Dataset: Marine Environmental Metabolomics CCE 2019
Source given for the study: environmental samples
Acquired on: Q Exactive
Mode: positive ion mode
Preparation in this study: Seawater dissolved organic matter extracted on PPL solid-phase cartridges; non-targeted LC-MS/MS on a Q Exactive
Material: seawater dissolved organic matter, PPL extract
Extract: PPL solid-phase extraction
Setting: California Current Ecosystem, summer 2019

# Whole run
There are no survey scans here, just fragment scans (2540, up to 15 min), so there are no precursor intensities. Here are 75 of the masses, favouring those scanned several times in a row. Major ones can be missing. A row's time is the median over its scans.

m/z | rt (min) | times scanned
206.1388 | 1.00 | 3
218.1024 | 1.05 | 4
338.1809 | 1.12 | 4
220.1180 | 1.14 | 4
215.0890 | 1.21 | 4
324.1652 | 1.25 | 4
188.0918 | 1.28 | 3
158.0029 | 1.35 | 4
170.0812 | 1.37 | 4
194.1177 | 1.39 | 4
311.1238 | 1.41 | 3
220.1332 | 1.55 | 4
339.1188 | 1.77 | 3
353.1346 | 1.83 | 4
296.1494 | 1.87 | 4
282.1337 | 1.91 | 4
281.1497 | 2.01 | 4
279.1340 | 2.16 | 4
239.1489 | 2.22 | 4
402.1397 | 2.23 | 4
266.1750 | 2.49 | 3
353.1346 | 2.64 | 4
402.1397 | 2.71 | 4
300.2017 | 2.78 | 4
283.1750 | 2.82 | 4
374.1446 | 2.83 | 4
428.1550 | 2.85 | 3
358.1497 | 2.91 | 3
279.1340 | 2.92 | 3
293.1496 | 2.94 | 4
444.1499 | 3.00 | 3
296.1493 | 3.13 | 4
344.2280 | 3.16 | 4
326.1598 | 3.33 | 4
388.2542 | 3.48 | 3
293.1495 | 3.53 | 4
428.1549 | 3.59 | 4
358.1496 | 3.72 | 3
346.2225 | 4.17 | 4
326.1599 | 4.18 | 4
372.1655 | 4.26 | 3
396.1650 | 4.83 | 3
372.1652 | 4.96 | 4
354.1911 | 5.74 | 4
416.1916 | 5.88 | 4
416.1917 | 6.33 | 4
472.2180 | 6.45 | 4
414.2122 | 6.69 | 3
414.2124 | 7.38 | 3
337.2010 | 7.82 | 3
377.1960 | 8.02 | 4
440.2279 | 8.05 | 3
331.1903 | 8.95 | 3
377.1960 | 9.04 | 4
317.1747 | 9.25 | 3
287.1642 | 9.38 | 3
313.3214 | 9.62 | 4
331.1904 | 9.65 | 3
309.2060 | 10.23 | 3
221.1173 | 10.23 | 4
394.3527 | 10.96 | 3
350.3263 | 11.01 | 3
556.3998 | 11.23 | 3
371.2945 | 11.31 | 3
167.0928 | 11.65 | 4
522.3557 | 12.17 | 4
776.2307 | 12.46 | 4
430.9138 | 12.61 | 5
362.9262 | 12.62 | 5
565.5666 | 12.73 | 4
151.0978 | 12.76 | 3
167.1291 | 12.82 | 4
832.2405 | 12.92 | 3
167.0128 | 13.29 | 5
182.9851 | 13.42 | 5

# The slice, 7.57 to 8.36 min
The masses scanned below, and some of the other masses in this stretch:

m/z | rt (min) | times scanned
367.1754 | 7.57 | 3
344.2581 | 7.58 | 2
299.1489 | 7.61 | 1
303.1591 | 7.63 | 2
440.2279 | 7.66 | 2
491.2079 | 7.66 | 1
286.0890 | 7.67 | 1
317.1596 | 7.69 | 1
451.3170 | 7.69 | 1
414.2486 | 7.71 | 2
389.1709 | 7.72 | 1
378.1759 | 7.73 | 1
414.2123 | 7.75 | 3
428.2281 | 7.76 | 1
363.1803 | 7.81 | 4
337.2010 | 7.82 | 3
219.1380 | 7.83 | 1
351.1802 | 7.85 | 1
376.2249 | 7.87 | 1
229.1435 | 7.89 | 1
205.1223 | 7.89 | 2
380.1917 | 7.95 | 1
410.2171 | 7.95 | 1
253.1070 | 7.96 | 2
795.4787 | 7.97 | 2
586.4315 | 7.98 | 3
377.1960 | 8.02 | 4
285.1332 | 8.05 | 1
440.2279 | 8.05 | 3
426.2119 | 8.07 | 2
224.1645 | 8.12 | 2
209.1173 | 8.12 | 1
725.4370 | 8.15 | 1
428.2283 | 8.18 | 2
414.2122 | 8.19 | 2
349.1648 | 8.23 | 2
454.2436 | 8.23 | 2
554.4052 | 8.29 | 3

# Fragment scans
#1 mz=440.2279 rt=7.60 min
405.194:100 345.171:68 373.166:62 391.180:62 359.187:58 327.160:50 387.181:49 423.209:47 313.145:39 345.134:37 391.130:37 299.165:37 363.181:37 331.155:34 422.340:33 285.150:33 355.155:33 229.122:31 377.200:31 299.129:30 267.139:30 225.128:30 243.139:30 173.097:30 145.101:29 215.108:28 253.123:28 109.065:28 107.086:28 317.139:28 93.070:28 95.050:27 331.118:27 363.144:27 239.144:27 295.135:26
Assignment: Ion C22H34NO8+, likely [M+NH4]+ of C22H30O8; structure open.

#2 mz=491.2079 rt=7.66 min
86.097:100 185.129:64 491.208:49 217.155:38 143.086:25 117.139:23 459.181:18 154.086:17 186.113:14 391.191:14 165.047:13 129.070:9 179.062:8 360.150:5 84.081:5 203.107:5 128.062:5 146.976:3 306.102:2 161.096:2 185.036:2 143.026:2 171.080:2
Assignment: Ion formula probably C23H37Cl2N2O5+.

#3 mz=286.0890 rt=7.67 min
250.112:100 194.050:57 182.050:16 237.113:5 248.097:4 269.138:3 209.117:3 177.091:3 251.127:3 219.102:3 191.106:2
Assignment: Mass differences fit HCl to 250.112. Ion C11H17ClN5S+, likely [M+H]+ of C11H16ClN5S; structure open.

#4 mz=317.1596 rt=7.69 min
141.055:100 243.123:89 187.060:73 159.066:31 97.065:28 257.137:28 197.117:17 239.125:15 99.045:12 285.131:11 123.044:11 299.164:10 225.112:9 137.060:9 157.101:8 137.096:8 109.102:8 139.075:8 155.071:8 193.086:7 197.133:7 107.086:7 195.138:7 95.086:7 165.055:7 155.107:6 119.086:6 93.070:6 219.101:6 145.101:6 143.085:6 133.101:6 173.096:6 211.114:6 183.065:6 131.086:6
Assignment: Ion C15H25O7+, likely [M+H]+ of C15H24O7; structure open.

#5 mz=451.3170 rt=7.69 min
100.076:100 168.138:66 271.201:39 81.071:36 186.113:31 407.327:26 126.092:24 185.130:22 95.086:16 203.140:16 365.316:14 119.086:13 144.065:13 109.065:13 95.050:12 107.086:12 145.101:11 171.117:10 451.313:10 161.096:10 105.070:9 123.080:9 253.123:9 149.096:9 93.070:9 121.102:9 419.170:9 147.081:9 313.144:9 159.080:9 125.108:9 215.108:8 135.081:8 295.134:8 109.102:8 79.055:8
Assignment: Mass differences fit CO2 to 407.327. Ion C25H43N2O5+, likely [M+H]+ of C25H42N2O5; structure open.

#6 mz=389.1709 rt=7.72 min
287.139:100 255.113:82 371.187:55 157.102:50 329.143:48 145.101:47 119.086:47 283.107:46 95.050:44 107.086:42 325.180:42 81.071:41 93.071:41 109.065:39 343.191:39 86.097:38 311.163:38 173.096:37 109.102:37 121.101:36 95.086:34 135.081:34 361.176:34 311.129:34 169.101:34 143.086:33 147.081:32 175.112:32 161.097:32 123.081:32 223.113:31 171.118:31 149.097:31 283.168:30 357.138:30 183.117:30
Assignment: Mass differences fit CO to 361.176. Ion C20H25N2O6+, likely [M+H]+ of C20H24N2O6; structure open. A better scan would help confirm this.

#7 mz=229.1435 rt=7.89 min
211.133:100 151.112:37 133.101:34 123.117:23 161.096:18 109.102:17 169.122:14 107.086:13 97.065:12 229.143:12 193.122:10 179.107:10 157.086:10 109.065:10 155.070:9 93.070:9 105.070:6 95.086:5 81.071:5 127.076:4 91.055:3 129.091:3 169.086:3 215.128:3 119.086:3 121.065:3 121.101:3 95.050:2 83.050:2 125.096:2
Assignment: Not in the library, but it fragments like 3-Butylidene-6,7-dihydroxy-4,5,6,7-tetrahydro-2-benzofuran-1(3H)-one (CCC=Cc1oc(O)c2c1CCC(O)C2O) offset by +4.0313 = +H4. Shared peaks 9, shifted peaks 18. Ion C12H21O4+, neutral C12H20O4. The scaffold is a hypothesis.

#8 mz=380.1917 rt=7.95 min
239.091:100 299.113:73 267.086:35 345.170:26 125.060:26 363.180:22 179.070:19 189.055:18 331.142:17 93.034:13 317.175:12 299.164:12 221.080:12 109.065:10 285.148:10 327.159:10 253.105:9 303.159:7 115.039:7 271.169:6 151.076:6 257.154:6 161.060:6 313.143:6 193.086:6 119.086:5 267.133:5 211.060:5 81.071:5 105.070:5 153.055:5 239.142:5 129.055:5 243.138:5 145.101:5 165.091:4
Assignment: Fragments with one fitting formula: 151.076 C9H11O2+, 125.060 C7H9O2+, 115.039 C5H7O3+, 109.065 C7H9O+, 93.034 C6H5O+.

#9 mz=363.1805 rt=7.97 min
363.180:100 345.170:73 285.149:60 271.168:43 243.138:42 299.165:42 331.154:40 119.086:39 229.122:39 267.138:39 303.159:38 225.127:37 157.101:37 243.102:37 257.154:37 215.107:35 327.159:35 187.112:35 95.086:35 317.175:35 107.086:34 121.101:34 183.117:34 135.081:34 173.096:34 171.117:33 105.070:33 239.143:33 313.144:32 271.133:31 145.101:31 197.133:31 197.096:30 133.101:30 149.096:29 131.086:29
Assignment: Mass differences fit H2O to 345.170, CH4O to 331.154, C2H4O2 to 303.159, CH2O2 + H2O to 299.165. Ion C20H27O6+, likely [M+H]+ of C20H26O6; structure open.

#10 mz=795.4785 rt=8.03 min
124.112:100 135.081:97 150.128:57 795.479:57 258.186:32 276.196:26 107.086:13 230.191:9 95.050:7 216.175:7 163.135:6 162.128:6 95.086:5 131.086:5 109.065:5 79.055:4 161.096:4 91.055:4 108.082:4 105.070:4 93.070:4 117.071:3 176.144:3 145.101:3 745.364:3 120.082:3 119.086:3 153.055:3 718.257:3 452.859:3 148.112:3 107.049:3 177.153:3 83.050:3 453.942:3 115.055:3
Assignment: Fragments with one fitting formula: 150.128 C10H16N+, 135.081 C9H11O+, 124.112 C8H14N+, 107.086 C8H11+, 95.050 C6H7O+.

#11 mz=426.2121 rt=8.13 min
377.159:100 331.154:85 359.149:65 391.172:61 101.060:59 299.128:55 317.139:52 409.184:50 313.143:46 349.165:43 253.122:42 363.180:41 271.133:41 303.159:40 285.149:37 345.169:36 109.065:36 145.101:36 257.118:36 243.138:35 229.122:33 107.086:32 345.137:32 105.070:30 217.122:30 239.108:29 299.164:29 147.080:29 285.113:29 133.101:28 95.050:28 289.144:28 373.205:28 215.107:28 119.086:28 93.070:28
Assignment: Ion C21H32NO8+, likely [M+NH4]+ of C21H28O8; structure open.

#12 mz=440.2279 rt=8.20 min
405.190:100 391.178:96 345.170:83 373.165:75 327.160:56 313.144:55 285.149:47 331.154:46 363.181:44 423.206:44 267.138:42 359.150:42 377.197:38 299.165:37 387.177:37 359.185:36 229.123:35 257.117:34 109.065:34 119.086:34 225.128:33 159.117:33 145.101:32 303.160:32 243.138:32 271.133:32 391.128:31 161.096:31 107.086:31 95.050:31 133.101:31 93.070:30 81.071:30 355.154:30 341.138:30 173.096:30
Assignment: Ion C22H34NO8+, likely [M+NH4]+ of C22H30O8; structure open.

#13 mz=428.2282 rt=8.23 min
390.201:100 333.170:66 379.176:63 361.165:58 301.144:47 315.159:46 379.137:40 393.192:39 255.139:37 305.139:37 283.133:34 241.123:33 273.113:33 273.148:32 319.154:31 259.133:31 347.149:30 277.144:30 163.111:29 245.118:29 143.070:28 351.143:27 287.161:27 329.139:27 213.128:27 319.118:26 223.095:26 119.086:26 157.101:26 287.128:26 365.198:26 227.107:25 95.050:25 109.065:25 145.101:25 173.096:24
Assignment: Mass differences fit H2O + NH3 to 393.192. Ion C21H34NO8+, likely [M+NH4]+ of C21H30O8; structure open.

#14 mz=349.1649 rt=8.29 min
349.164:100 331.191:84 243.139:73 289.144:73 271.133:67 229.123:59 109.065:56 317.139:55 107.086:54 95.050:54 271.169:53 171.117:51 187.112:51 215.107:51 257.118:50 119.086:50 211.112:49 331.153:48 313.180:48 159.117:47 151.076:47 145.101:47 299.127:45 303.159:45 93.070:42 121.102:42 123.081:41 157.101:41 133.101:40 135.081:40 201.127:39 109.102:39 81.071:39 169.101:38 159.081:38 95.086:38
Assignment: Mass differences fit CH4O to 317.139, C2H4O2 to 289.144, C6H10O5 to 187.112, C6H12O6 to 169.101. Ion formula C19H25O6+; adduct and structure open.

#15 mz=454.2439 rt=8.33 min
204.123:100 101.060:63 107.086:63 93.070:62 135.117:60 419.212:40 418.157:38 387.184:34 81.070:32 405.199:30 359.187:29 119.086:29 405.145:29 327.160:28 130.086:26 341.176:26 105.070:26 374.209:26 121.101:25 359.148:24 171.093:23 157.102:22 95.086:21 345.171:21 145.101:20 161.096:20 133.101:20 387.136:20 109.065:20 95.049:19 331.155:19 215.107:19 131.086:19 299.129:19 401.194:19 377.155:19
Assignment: Ion formula probably C23H36NO8+.

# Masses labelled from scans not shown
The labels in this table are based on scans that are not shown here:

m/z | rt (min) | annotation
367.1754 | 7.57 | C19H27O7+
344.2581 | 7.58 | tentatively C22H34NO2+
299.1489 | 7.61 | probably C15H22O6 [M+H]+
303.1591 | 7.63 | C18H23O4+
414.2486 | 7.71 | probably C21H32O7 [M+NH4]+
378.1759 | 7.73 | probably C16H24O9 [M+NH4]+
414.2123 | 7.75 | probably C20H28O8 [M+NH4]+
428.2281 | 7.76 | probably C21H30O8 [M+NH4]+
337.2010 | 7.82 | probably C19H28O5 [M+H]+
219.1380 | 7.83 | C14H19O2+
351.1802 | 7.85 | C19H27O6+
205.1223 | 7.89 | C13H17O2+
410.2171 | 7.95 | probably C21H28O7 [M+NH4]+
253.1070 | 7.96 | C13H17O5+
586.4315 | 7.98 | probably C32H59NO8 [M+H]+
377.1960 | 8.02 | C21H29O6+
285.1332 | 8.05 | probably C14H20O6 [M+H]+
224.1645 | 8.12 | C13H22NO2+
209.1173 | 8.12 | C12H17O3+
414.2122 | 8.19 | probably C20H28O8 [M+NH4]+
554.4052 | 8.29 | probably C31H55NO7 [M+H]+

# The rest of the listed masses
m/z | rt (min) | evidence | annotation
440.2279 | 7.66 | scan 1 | probably C22H30O8 [M+NH4]+
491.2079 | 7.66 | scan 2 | tentatively C23H37Cl2N2O5+
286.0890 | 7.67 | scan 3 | probably C11H16ClN5S [M+H]+
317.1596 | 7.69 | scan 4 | probably C15H24O7 [M+H]+
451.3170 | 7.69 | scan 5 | probably C25H42N2O5 [M+H]+
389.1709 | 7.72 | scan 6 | probably C20H24N2O6 [M+H]+
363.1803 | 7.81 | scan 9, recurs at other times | probably C20H26O6 [M+H]+ (perhaps background, or a peak's tail)
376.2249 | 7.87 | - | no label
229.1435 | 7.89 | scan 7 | C12H21O4+
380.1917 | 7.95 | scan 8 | no label
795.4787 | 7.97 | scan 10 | no label
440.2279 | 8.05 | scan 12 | probably C22H30O8 [M+NH4]+
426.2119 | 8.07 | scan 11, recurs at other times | probably C21H28O8 [M+NH4]+ (perhaps background, or a peak's tail)
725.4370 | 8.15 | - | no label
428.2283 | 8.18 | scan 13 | probably C21H30O8 [M+NH4]+
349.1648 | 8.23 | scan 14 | C19H25O6+
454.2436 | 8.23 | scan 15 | tentatively C23H36NO8+